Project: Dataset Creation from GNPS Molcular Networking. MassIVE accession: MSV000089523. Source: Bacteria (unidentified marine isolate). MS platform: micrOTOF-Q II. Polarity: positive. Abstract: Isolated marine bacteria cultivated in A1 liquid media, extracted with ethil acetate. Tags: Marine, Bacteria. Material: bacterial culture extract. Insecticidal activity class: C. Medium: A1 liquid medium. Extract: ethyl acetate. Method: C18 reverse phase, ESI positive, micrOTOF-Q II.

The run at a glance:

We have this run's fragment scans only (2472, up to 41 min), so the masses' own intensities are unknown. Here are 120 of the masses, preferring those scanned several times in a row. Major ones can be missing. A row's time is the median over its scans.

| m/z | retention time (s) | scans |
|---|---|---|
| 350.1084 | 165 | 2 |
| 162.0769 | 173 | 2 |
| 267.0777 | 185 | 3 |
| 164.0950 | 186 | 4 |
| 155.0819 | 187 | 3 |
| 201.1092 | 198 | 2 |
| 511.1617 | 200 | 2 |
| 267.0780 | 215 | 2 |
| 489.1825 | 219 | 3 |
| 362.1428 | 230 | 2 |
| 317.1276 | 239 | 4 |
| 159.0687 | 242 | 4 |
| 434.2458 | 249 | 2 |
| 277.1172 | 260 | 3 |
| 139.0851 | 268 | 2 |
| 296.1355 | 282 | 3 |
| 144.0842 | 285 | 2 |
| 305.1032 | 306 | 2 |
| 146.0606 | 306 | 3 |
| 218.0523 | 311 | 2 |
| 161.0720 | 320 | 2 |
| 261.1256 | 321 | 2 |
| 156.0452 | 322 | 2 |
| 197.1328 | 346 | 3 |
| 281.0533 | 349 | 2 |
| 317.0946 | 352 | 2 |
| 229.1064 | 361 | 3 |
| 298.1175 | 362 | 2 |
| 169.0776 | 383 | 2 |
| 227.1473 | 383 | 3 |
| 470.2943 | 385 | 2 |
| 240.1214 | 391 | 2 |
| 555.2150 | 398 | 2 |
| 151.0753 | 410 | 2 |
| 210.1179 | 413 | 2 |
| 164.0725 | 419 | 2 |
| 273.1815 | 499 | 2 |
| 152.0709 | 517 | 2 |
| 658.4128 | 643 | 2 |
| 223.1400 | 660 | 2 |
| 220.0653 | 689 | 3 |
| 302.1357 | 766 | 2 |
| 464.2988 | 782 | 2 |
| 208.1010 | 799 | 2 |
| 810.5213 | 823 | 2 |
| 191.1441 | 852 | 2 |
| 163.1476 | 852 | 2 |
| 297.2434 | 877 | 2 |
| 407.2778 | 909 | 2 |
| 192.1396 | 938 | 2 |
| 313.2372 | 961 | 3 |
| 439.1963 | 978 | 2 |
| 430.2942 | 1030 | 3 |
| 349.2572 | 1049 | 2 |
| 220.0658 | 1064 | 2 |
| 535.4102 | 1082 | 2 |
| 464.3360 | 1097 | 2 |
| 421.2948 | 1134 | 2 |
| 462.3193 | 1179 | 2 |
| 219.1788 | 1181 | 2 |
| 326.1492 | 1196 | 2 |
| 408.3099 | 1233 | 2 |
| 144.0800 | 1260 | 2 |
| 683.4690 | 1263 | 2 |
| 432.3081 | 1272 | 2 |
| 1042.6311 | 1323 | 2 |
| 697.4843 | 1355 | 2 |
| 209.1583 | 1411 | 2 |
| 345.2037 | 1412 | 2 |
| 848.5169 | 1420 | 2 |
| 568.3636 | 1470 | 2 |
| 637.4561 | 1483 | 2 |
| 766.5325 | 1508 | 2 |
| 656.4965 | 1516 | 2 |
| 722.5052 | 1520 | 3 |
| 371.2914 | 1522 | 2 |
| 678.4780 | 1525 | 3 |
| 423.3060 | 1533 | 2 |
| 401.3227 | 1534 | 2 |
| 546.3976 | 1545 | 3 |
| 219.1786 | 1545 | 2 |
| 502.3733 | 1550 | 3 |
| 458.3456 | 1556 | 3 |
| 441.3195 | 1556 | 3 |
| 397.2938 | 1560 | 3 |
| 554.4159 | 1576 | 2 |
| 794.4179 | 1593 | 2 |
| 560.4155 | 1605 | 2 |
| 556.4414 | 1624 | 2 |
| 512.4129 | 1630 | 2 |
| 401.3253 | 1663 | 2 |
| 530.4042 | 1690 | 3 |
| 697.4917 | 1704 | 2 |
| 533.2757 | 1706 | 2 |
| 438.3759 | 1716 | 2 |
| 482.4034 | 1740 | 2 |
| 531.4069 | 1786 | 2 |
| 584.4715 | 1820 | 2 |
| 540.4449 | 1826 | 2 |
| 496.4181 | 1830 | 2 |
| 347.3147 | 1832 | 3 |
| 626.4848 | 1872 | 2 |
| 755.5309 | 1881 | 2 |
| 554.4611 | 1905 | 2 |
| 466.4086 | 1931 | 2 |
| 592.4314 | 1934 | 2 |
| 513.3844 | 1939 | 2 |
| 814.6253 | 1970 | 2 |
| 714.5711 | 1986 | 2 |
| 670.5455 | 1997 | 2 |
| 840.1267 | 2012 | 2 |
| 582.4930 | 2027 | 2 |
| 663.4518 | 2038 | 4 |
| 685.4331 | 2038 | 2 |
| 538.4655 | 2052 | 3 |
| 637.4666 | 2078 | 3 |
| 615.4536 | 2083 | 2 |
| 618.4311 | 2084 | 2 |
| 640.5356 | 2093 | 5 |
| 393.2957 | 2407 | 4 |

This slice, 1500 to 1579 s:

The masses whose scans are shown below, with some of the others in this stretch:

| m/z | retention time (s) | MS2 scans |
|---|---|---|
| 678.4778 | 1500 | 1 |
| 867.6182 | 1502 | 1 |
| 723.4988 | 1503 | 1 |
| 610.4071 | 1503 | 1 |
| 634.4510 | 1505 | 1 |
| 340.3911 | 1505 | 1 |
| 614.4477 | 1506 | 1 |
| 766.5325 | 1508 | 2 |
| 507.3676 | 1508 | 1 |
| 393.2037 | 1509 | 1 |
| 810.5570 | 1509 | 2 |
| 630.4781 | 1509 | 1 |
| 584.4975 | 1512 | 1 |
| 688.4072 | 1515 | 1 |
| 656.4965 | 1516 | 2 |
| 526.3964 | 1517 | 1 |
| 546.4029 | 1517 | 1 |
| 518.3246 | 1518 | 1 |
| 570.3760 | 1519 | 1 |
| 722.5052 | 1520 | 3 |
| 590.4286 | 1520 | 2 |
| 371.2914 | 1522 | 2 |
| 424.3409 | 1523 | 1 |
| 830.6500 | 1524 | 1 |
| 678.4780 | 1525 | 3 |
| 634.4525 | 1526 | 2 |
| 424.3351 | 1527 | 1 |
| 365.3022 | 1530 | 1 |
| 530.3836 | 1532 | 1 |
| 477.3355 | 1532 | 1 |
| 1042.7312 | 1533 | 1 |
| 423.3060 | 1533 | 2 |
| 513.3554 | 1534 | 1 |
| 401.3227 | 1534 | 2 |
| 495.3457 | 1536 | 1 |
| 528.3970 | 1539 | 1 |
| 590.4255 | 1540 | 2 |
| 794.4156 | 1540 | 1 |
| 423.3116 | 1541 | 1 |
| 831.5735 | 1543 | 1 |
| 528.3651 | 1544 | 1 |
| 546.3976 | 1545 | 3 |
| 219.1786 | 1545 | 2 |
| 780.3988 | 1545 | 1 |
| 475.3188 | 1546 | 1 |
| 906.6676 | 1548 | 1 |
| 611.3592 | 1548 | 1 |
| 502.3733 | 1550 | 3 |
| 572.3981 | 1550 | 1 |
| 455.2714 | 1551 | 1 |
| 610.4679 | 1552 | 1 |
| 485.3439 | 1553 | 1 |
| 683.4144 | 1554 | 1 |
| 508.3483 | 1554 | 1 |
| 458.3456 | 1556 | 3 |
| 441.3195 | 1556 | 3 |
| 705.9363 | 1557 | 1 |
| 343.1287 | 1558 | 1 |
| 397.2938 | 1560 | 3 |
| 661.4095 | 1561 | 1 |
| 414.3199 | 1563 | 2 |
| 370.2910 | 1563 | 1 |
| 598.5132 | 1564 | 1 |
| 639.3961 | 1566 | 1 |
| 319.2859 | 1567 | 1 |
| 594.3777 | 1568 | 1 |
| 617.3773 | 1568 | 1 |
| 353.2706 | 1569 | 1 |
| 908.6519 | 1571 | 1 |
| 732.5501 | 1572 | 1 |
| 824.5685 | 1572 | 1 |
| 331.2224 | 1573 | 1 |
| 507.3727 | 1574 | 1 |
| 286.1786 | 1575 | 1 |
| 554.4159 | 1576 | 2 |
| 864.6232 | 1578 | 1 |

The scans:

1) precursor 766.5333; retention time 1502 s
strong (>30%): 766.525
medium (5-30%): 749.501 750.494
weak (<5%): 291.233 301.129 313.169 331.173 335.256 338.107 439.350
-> Tentative composition C39H76NO13+. A better scan would help confirm this. Confidence 0.78.
Peaks:
766.525 = C39H76NO13+ (precursor)
750.494 = C38H72NO13+ loss of CH4
749.501 = C39H73O13+ loss of NH3
338.107 = C12H20NO10+
335.256 = C21H35O3+
331.173 = C16H27O7+
301.129 = C14H21O7+
291.233 = C19H31O2+

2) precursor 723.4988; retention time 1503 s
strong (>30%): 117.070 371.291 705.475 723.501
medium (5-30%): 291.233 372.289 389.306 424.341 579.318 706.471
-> Losses from the precursor: NH3 to 706.471.

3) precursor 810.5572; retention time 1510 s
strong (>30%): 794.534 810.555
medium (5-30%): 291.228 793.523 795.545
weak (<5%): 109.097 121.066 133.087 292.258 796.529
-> Ion C41H80NO14+, likely [M+NH4]+ of C41H76O14; structure open. Confidence 0.84.
Possible structures for C41H76O14 [M+NH4]+ (probability):
52% CCCCCCCCCc1ccc(OCCOCCOCCOCCOCCOCCOCCOCCOCCOCCOCCOCCOCCO)cc1
4% CCC(C)CCC(CC)c1ccc(OCCOCCOCCOCCOCCOCCOCCOCCOCCOCCOCCOCCOCCO)cc1
44% other
Peaks:
810.555 = C41H80NO14+ (precursor)
796.529 = C40H78NO14+ loss of CH2
793.523 = C41H77O14+ loss of NH3
291.228 = C19H31O2+
133.087 = C6H13O3+
121.066 = C8H9O+

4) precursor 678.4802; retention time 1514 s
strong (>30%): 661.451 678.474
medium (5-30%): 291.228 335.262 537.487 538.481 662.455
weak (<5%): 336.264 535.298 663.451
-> Ion C35H68NO11+, likely [M+NH4]+ of C35H64O11; structure open. A better scan would help confirm this. Confidence 0.86.
Possible structures for C35H64O11 [M+NH4]+ (probability):
40% CCCCCCCCCc1ccc(OCCOCCOCCOCCOCCOCCOCCOCCOCCOCCO)cc1
4% CC(C)CCCCCCc1ccc(OCCOCCOCCOCCOCCOCCOCCOCCOCCOCCO)cc1
3% CCCCCCCCCc1ccccc1OCCOCCOCCOCCOCCOCCOCCOCCOCCOCCO
3% CC(C)C(C)CC(C)(C)c1ccc(OCCOCCOCCOCCOCCOCCOCCOCCOCCOCCO)cc1
3% CCCCCCC(C)(C)c1ccc(OCCOCCOCCOCCOCCOCCOCCOCCOCCOCCO)cc1
47% other
Peaks:
678.474 = C35H68NO11+ (precursor)
661.451 = C35H65O11+ loss of NH3
538.481 = C33H64NO4+
537.487 = C34H65O4+
291.228 = C19H31O2+

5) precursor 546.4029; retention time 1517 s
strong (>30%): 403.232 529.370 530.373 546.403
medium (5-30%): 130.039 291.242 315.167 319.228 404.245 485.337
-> Ion C29H56NO8+, likely [M+NH4]+ of C29H52O8; structure open. A better scan would help confirm this. Confidence 0.81.
Possible structures for C29H52O8 [M+NH4]+ (probability):
6% CCCCCCC(C)(C)c1ccc(OCCOCCOCCOCCOCCOCCOCCO)cc1
4% CCCCCCCCCc1ccc(OCCOCCOCCOCCOCCOCCOCCO)cc1
90% other
Peaks:
546.403 = C29H56NO8+ (precursor)
529.370 = C29H53O8+ loss of NH3
403.232 = C20H35O8+

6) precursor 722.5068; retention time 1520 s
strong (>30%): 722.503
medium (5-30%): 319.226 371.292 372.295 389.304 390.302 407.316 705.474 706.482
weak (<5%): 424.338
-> Losses from the precursor: NH3 to 705.474. Ranked ion formulas (unconfirmed): C41H73NO7P+ 0.15.

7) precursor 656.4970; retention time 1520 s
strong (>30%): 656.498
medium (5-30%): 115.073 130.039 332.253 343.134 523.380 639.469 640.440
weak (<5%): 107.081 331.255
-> Losses from the precursor: NH3 to 639.469. Ranked ion formulas (unconfirmed): C39H66N3O5+ 0.31.

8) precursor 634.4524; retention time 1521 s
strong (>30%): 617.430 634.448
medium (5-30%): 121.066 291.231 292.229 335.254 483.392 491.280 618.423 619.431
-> Composition C33H64NO10+; not identified further. Confidence 0.91.
Peaks:
634.448 = C33H64NO10+ (precursor)
618.423 = C32H60NO10+ loss of CH4
617.430 = C33H61O10+ loss of NH3
491.280 = C24H43O10+
335.254 = C21H35O3+
292.229 = C18H30NO2+
291.231 = C19H31O2+

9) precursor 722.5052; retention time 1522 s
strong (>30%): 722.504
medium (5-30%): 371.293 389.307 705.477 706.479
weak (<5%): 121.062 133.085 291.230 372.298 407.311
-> Tentative composition C37H72NO12+. Confidence 0.80.
Peaks:
722.504 = C37H72NO12+ (precursor)
705.477 = C37H69O12+ loss of NH3
371.293 = C25H39O2+
291.230 = C19H31O2+
133.085 = C6H13O3+
121.062 = C8H9O+

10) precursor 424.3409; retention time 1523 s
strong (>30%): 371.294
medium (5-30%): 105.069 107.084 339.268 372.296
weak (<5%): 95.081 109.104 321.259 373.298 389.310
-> Composition C25H46NO4+; not identified further. Confidence 0.99. Likely class: Steroids and steroid derivatives.
Peaks:
371.294 = C25H39O2+ loss of 2 H2O + NH3
339.268 = C24H35O+
321.259 = C24H33+
107.084 = C8H11+
105.069 = C8H9+

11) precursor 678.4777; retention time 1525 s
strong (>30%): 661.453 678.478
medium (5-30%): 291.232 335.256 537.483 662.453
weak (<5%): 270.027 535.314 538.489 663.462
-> Ion C35H68NO11+, likely [M+NH4]+ of C35H64O11; structure open. Confidence 0.91.
Possible structures for C35H64O11 [M+NH4]+ (probability):
49% CCCCCCCCCc1ccc(OCCOCCOCCOCCOCCOCCOCCOCCOCCOCCO)cc1
4% CC(C)CCCCCCc1ccc(OCCOCCOCCOCCOCCOCCOCCOCCOCCOCCO)cc1
4% CCCCCCCCCc1ccccc1OCCOCCOCCOCCOCCOCCOCCOCCOCCOCCO
4% CC(C)C(C)CC(C)(C)c1ccc(OCCOCCOCCOCCOCCOCCOCCOCCOCCOCCO)cc1
4% CCCCCCC(C)(C)c1ccc(OCCOCCOCCOCCOCCOCCOCCOCCOCCOCCO)cc1
35% other
Peaks:
678.478 = C35H68NO11+ (precursor)
661.453 = C35H65O11+ loss of NH3
537.483 = C34H65O4+
535.314 = C26H47O11+
335.256 = C21H35O3+
291.232 = C19H31O2+

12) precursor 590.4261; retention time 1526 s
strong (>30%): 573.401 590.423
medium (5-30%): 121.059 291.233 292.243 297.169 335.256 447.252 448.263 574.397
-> Tentative composition C31H60NO9+. Confidence 0.57.
Peaks:
590.423 = C31H60NO9+ (precursor)
574.397 = C30H56NO9+ loss of CH4
573.401 = C31H57O9+ loss of NH3
447.252 = C22H39O9+
297.169 = C16H25O5+
291.233 = C19H31O2+

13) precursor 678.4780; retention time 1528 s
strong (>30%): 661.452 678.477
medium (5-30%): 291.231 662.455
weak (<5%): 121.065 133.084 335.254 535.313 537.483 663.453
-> Ion C35H68NO11+, likely [M+NH4]+ of C35H64O11; structure open. Confidence 0.93.
Possible structures for C35H64O11 [M+NH4]+ (probability):
49% CCCCCCCCCc1ccc(OCCOCCOCCOCCOCCOCCOCCOCCOCCOCCO)cc1
4% CC(C)CCCCCCc1ccc(OCCOCCOCCOCCOCCOCCOCCOCCOCCOCCO)cc1
4% CCCCCCCCCc1ccccc1OCCOCCOCCOCCOCCOCCOCCOCCOCCOCCO
4% CC(C)C(C)CC(C)(C)c1ccc(OCCOCCOCCOCCOCCOCCOCCOCCOCCOCCO)cc1
4% CCCCCCC(C)(C)c1ccc(OCCOCCOCCOCCOCCOCCOCCOCCOCCOCCO)cc1
35% other
Peaks:
678.477 = C35H68NO11+ (precursor)
661.452 = C35H65O11+ loss of NH3
537.483 = C34H65O4+
535.313 = C26H47O11+
335.254 = C21H35O3+
291.231 = C19H31O2+
133.084 = C6H13O3+
121.065 = C8H9O+

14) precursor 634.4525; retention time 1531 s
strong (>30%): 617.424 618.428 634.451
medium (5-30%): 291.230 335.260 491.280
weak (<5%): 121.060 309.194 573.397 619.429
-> Tentatively Nonoxynol-9, CCCCCCCCCc1ccc(OCCOCCOCCOCCOCCOCCOCCOCCOCCO)cc1 (C33H60O10, [M+NH4]+). Confidence 0.52.
Possible structures for C33H60O10 [M+NH4]+ (probability):
52% Nonoxynol-9, CCCCCCCCCc1ccc(OCCOCCOCCOCCOCCOCCOCCOCCOCCO)cc1
8% CCC(C)CCC(CC)c1ccc(OCCOCCOCCOCCOCCOCCOCCOCCOCCO)cc1
7% CCC(C)CC(C)(CC)c1ccc(OCCOCCOCCOCCOCCOCCOCCOCCOCCO)cc1
3% CCCCCCC(C)(C)c1ccc(OCCOCCOCCOCCOCCOCCOCCOCCOCCO)cc1
30% other
Peaks:
634.451 = C33H64NO10+ (precursor)
617.424 = C33H61O10+ loss of NH3
573.397 = C31H57O9+ loss of C2H7NO
491.280 = C24H43O10+
291.230 = C19H31O2+

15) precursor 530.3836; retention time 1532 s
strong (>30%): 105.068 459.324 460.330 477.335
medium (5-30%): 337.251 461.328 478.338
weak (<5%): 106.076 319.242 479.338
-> Ion C32H52NO5+, likely [M+NH4]+ of C32H48O5; structure open. Confidence 0.96.
Possible structures for C32H48O5 [M+NH4]+ (probability):
16% Cc1ccc(COC(=O)CCC(C)C2CCC3C4C(O)CC5CC(O)CCC5(C)C4CC(O)C23C)cc1
11% CC(CCC(=O)OCCc1ccccc1)C1CCC2C3C(O)CC4CC(O)CCC4(C)C3CC(O)C12C (in silico)
73% other
Peaks:
477.335 = C32H45O3+ loss of 2 H2O + NH3
459.324 = C32H43O2+
337.251 = C24H33O+
105.068 = C8H9+

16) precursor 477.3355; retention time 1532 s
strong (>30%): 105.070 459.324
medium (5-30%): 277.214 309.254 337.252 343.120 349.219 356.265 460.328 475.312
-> Comes out with scan 15, and together they fit one molecule, C32H48O5, as [M+NH4]+ there and [M+H-2H2O]+ here. Without that clue: Losses from the precursor: H2O to 459.324. Low-mass fragments fit 105.070 C8H9+. Ranked ion formulas (unconfirmed): C27H45N2O5+ 0.21.

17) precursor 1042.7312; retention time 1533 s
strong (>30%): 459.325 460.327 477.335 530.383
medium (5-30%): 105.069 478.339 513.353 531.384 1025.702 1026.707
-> Elutes with scan 15, and the two masses fit one molecule, C32H48O5, as [M+NH4]+ there and [2M+NH4]+ here. So this ion is probably C64H100NO10+.
Peaks:
1026.707 = C63H96NO10+ loss of CH4
1025.702 = C64H97O10+ loss of NH3
105.069 = C8H9+

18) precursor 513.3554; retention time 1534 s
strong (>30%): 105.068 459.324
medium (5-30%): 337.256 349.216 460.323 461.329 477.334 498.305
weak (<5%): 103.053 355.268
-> Elutes with scan 15, and the two masses fit one molecule, C32H48O5, as [M+NH4]+ there and [M+H]+ here. The ion is then C32H49O5+.
Possible structures for C32H48O5 [M+H]+ (probability):
10% Cc1ccc(COC(=O)CCC(C)C2CCC3C4C(O)CC5CC(O)CCC5(C)C4CC(O)C23C)cc1
90% other
Peaks:
477.334 = C32H45O3+ loss of 2 H2O
459.324 = C32H43O2+ loss of 3 H2O
105.068 = C8H9+
103.053 = C8H7+

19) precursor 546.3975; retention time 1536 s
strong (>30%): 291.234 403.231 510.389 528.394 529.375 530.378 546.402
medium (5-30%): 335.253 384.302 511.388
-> Tentative composition C29H56NO8+. A better scan would help confirm this. Confidence 0.65.
Peaks:
546.402 = C29H56NO8+ (precursor)
529.375 = C29H53O8+ loss of NH3
403.231 = C20H35O8+

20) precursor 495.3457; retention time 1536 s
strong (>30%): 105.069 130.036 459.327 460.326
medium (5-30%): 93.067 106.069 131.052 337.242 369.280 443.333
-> Tentative composition C32H47O4+. This ion alone may not settle the call. Confidence 0.87.
Peaks:
459.327 = C32H43O2+ loss of 2 H2O
369.280 = C25H37O2+
105.069 = C8H9+

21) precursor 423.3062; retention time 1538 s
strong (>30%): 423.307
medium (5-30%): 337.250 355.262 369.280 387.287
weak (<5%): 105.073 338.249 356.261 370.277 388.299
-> [M+H]+ of C25H42O5; a weak lead is COC(=O)CCC(C)C1CCC2C3C(O)C(O)C4CC(O)CCC4(C)C3CCC12C or something close to it. Confidence 0.57. Likely class: Steroids and steroid derivatives.
Peaks:
423.307 = C25H43O5+ (precursor)
387.287 = C25H39O3+ loss of 2 H2O
369.280 = C25H37O2+ loss of 3 H2O
355.262 = C24H35O2+
337.250 = C24H33O+

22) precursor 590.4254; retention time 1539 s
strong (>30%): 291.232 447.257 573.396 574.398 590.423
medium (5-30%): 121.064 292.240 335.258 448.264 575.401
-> Tentative composition C31H60NO9+. Confidence 0.57.
Peaks:
590.423 = C31H60NO9+ (precursor)
573.396 = C31H57O9+ loss of NH3
447.257 = C22H39O9+
291.232 = C19H31O2+
121.064 = C8H9O+

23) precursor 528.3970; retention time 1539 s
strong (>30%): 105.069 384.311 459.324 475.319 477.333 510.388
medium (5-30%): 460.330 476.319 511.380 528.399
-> Ion C28H54N3O6+, likely [M+H]+ of C28H53N3O6; structure open. Confidence 0.73.
Peaks:
528.399 = C28H54N3O6+ (precursor)
510.388 = C28H52N3O5+ loss of H2O
384.311 = C22H42NO4+
105.069 = C8H9+

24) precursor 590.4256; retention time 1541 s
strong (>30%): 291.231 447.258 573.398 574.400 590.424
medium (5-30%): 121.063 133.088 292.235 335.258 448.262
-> Tentative composition C31H60NO9+. Confidence 0.57.
Possible structures for C31H56O9 [M+NH4]+ (probability):
13% CCCCCCCCCc1ccc(OCCOCCOCCOCCOCCOCCOCCOCCO)cc1
7% CCCCCCC(C)(C)c1ccc(OCCOCCOCCOCCOCCOCCOCCOCCO)cc1
80% other
Peaks:
590.424 = C31H60NO9+ (precursor)
573.398 = C31H57O9+ loss of NH3
447.258 = C22H39O9+
291.231 = C19H31O2+
121.063 = C8H9O+

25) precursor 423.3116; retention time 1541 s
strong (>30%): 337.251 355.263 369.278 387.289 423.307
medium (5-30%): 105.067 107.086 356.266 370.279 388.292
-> [M+H]+ of C25H42O5; a weak lead is COC(=O)CCC(C)C1CCC2C3C(O)C(O)C4CC(O)CCC4(C)C3CCC12C or something close to it. Confidence 0.58.
Peaks:
423.307 = C25H43O5+ (precursor)
387.289 = C25H39O3+ loss of 2 H2O
369.278 = C25H37O2+ loss of 3 H2O
355.263 = C24H35O2+
337.251 = C24H33O+
107.086 = C8H11+

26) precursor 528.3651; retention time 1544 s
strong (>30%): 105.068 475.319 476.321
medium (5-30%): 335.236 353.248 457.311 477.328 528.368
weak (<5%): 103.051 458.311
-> Ion C32H50NO5+, likely [M+NH4]+ of C32H46O5; structure open. Confidence 0.98.
Peaks:
528.368 = C32H50NO5+ (precursor)
475.319 = C32H43O3+ loss of 2 H2O + NH3
457.311 = C32H41O2+
353.248 = C24H33O2+
335.236 = C24H31O+
105.068 = C8H9+

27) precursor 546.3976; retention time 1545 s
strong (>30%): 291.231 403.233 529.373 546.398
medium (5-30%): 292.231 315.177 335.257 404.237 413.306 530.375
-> Ion C29H56NO8+, likely [M+NH4]+ of C29H52O8; structure open. Confidence 0.89. Likely class: Benzene and substituted derivatives.
Possible structures for C29H52O8 [M+NH4]+ (probability):
8% CCCCCCC(C)(C)c1ccc(OCCOCCOCCOCCOCCOCCOCCO)cc1
5% CCCCCCCCCc1ccc(OCCOCCOCCOCCOCCOCCOCCO)cc1
87% other
Peaks:
546.398 = C29H56NO8+ (precursor)
529.373 = C29H53O8+ loss of NH3
413.306 = C27H41O3+
403.233 = C20H35O8+
315.177 = C16H27O6+
291.231 = C19H31O2+

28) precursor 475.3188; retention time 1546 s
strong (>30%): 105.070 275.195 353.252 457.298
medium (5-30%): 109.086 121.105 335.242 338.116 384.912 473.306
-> Low-mass fragments fit 105.070 C8H9+.

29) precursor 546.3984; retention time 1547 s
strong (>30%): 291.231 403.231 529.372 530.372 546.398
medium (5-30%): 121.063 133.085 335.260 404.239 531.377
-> Composition C29H56NO8+; not identified further. Confidence 0.92. Likely class: Benzene and substituted derivatives.
Peaks:
546.398 = C29H56NO8+ (precursor)
530.372 = C28H52NO8+ loss of CH4
529.372 = C29H53O8+ loss of NH3
403.231 = C20H35O8+
291.231 = C19H31O2+
121.063 = C8H9O+

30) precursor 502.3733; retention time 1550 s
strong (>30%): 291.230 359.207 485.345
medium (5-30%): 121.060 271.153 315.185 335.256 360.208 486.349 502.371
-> Ion C27H52NO7+, likely [M+NH4]+ of C27H48O7; structure open. Confidence 0.94.
Possible structures for C27H48O7 [M+NH4]+ (probability):
16% CCCCCCC(C)(C)c1ccc(OCCOCCOCCOCCOCCOCCO)cc1
4% CCCCCCCCCc1ccc(OCCOCCOCCOCCOCCOCCO)cc1
80% other
Peaks:
502.371 = C27H52NO7+ (precursor)
485.345 = C27H49O7+ loss of NH3
359.207 = C18H31O7+
271.153 = C14H23O5+

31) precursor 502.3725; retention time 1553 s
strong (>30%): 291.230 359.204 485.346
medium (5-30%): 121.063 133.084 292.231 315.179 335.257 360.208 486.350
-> Ion C27H52NO7+, likely [M+NH4]+ of C27H48O7; structure open. Confidence 0.95.
Possible structures for C27H48O7 [M+NH4]+ (probability):
16% CCCCCCC(C)(C)c1ccc(OCCOCCOCCOCCOCCOCCO)cc1
4% CCCCCCCCCc1ccc(OCCOCCOCCOCCOCCOCCO)cc1
80% other
Peaks:
485.346 = C27H49O7+ loss of NH3
359.204 = C18H31O7+
315.179 = C16H27O6+
121.063 = C8H9O+

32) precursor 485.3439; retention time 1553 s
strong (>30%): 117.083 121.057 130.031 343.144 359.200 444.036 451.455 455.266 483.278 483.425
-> Elutes with scan 30, and the two masses fit one molecule, C27H48O7, as [M+NH4]+ there and [M+H]+ here. That would make the ion C27H49O7+.

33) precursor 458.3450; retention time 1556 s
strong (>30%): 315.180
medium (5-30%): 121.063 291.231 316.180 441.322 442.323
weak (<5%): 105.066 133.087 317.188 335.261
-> Ion C25H48NO6+, likely [M+NH4]+ of C25H44O6; structure open. Confidence 0.93.
Possible structures for C25H44O6 [M+NH4]+ (probability):
26% CCCCCCC(C)(C)c1ccc(OCCOCCOCCOCCOCCO)cc1
11% CCCCCCCCCc1ccc(OCCOCCOCCOCCOCCO)cc1
4% CCCCCC(C)(CC)c1ccc(OCCOCCOCCOCCOCCO)cc1
59% other
Peaks:
441.322 = C25H45O6+ loss of NH3
315.180 = C16H27O6+
121.063 = C8H9O+

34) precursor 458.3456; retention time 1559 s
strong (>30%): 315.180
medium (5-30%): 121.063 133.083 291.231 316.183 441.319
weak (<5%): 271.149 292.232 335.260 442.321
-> Ion C25H48NO6+, likely [M+NH4]+ of C25H44O6; structure open. Confidence 0.93.
Possible structures for C25H44O6 [M+NH4]+ (probability):
26% CCCCCCC(C)(C)c1ccc(OCCOCCOCCOCCOCCO)cc1
11% CCCCCCCCCc1ccc(OCCOCCOCCOCCOCCO)cc1
4% CCCCCC(C)(CC)c1ccc(OCCOCCOCCOCCOCCO)cc1
59% other
Peaks:
441.319 = C25H45O6+ loss of NH3
315.180 = C16H27O6+
121.063 = C8H9O+

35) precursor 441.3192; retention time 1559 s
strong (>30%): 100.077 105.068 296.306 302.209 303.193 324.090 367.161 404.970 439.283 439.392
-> Elutes with scan 33, and together they fit one molecule, C25H44O6, as [M+NH4]+ there and [M+H]+ here. The ion is then C25H45O6+.

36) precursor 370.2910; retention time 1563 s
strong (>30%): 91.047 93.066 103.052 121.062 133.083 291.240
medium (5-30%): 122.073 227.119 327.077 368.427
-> Tentative composition C21H40NO4+. A better scan would help confirm this. Much of the strong signal is not assigned to this ion.

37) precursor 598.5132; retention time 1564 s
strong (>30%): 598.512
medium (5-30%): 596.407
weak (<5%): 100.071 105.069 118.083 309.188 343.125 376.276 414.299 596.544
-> No annotation.

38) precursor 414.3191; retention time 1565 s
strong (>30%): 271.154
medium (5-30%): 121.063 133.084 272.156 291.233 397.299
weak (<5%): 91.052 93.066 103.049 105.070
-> [M+NH4]+ of C23H40O5; a weak lead is CCCCCCC(C)(C)c1ccc(OCCOCCOCCOCCO)cc1 or something close to it. Confidence 0.51.
Possible structures for C23H40O5 [M+NH4]+ (probability):
41% CCCCCCC(C)(C)c1ccc(OCCOCCOCCOCCO)cc1
59% other
Peaks:
271.154 = C14H23O5+
121.063 = C8H9O+

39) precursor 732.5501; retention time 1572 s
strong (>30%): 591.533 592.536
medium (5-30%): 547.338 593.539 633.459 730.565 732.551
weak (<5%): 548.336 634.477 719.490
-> Lipid: PE 35:1 (C40H78NO8P, [M+H]+).
Peaks:
732.551 = C40H79NO8P+ (precursor)
634.477 = C34H69NO7P+ loss of C6H10O
633.459 = C38H66O5P+
591.533 = C38H71O4+
548.336 = C27H51NO8P+
547.338 = C28H52O8P+

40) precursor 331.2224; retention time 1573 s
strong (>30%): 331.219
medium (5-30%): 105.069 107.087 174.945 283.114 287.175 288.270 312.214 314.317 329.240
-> Tentative composition C19H32NaO3+. This ion alone may not settle the call.

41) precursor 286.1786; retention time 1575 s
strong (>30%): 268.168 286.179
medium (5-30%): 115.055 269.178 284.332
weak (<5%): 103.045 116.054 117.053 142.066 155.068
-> Tentative composition C18H24NO2+. Confidence 0.75.
Peaks:
286.179 = C18H24NO2+ (precursor)
268.168 = C18H22NO+ loss of H2O
115.055 = C9H7+

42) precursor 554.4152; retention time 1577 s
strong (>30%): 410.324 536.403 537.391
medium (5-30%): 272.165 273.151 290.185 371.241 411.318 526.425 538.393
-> Tentative composition C30H56N3O6+. Confidence 0.56.
Peaks:
537.391 = C30H53N2O6+ loss of NH3
536.403 = C30H54N3O5+ loss of H2O
526.425 = C29H56N3O5+ loss of CO
411.318 = C23H43N2O4+
371.241 = C20H35O6+
290.185 = C16H24N3O2+
272.165 = C17H22NO2+

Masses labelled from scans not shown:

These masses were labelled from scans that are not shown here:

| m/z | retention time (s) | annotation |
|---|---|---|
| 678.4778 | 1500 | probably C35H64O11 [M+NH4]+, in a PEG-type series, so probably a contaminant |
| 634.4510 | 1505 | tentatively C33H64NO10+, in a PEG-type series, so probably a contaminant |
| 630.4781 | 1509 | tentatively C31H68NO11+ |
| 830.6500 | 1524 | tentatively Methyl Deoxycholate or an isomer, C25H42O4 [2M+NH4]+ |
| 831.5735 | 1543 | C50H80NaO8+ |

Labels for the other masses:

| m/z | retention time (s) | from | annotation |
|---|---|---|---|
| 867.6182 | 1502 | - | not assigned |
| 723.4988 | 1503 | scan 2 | not assigned |
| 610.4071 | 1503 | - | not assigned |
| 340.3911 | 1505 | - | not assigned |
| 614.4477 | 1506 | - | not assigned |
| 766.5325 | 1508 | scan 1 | tentatively C39H76NO13+, in a PEG-type series, so probably a contaminant |
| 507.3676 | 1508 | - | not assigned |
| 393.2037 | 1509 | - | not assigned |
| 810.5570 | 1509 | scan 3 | probably C41H76O14 [M+NH4]+, in a PEG-type series, so probably a contaminant |
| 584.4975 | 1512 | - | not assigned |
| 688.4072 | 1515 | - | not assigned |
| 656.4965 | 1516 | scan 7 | not assigned |
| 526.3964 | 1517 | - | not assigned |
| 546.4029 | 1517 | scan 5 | probably C29H52O8 [M+NH4]+ |
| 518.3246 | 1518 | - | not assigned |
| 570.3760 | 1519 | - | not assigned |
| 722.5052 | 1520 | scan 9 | tentatively C37H72NO12+, in a PEG-type series, so probably a contaminant |
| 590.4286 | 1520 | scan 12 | tentatively C31H60NO9+, in a PEG-type series, so probably a contaminant |
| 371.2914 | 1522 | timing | probably [M+H-2H2O]+ of the molecule that gives 830.6500 (tentatively Methyl Deoxycholate or an isomer) |
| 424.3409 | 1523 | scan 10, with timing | probably [M+NH4]+ of the molecule that gives 830.6500 (tentatively Methyl Deoxycholate or an isomer) |
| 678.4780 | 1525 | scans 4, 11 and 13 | probably C35H64O11 [M+NH4]+, in a PEG-type series, so probably a contaminant |
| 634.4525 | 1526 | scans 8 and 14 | tentatively Nonoxynol-9, C33H60O10 [M+NH4]+, usually a lab contaminant |
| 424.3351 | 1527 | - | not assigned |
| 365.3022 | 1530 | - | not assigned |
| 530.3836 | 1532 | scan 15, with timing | probably [M+NH4]+ of the molecule that gives 513.3554 (C32H48O5) |
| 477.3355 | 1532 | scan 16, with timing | probably [M+H-2H2O]+ of the molecule that gives 513.3554 (C32H48O5) |
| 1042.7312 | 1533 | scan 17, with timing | probably [2M+NH4]+ of the molecule that gives 513.3554 (C32H48O5) |
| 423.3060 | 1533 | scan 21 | tentatively COC(=O)CCC(C)C1CCC2C3C(O)C(O)C4CC(O)CCC4(C)C3CCC12C or an isomer, C25H42O5 [M+H]+ |
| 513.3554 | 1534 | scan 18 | probably C32H48O5 [M+H]+ |
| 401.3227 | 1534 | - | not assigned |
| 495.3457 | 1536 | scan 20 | tentatively C32H47O4+ |
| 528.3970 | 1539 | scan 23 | probably C28H53N3O6 [M+H]+ |
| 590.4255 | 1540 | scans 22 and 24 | tentatively C31H60NO9+, in a PEG-type series, so probably a contaminant |
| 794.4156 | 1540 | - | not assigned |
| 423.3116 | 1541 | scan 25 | tentatively COC(=O)CCC(C)C1CCC2C3C(O)C(O)C4CC(O)CCC4(C)C3CCC12C or an isomer, C25H42O5 [M+H]+ |
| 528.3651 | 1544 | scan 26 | probably C32H46O5 [M+NH4]+ |
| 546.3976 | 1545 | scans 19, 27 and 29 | probably C29H52O8 [M+NH4]+, in a PEG-type series, so probably a contaminant |
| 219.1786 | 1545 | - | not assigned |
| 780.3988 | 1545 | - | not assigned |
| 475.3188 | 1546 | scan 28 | not assigned |
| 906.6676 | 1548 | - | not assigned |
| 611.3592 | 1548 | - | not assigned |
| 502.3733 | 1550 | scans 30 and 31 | probably C27H48O7 [M+NH4]+, in a PEG-type series, so probably a contaminant |
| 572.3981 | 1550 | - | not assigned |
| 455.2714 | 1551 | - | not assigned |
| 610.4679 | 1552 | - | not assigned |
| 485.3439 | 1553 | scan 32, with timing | probably [M+H]+ of the molecule that gives 502.3733 (C27H48O7), in a PEG-type series, so probably a contaminant |
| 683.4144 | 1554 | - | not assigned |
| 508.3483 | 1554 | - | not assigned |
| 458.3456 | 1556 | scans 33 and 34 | probably C25H44O6 [M+NH4]+, in a PEG-type series, so probably a contaminant |
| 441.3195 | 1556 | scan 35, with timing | probably [M+H]+ of the molecule that gives 458.3456 (C25H44O6), in a PEG-type series, so probably a contaminant |
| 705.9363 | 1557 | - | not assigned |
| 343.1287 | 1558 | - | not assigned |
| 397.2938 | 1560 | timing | probably [M+H]+ of the molecule that gives 414.3199 (tentatively CCCCCCC(C)(C)c1ccc(OCCOCCOCCOCCO)cc1 or an isomer), usually a lab contaminant |
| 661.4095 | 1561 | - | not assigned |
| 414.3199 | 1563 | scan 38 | tentatively CCCCCCC(C)(C)c1ccc(OCCOCCOCCOCCO)cc1 or an isomer, C23H40O5 [M+NH4]+, usually a lab contaminant |
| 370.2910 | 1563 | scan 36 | tentatively C21H40NO4+ (the spectrum may be mixed) |
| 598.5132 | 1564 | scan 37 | not assigned |
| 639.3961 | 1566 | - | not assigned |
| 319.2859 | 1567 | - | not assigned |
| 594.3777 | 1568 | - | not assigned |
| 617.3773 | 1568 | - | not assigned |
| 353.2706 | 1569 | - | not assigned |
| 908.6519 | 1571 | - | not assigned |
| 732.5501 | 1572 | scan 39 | PE 35:1, C40H78NO8P [M+H]+ |
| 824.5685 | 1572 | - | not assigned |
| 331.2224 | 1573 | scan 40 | tentatively C19H32NaO3+ |
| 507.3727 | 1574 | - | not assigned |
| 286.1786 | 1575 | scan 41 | tentatively C18H24NO2+ |
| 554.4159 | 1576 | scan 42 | tentatively C30H56N3O6+ |
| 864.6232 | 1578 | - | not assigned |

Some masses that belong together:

- At 1524 s, 3 masses probably come from one molecule, tentatively Methyl Deoxycholate or an isomer (C25H42O4): 830.6500 [2M+NH4]+, 424.3409 [M+NH4]+ and 371.2914 [M+H-2H2O]+.
- At 1534 s, 4 masses probably come from one molecule, C32H48O5: 513.3554 [M+H]+, 530.3836 [M+NH4]+, 477.3355 [M+H-2H2O]+ and 1042.7312 [2M+NH4]+.
- At 1550 s, 2 masses probably come from one molecule, C27H48O7, in a PEG-type series, so probably a contaminant: 502.3733 [M+NH4]+ and 485.3439 [M+H]+.
- At 1556 s, 2 masses probably come from one molecule, C25H44O6, in a PEG-type series, so probably a contaminant: 458.3456 [M+NH4]+ and 441.3195 [M+H]+.
- At 1563 s, 2 masses probably come from one molecule, tentatively CCCCCCC(C)(C)c1ccc(OCCOCCOCCOCCO)cc1 or an isomer (C23H40O5), usually a lab contaminant: 414.3199 [M+NH4]+ and 397.2938 [M+H]+.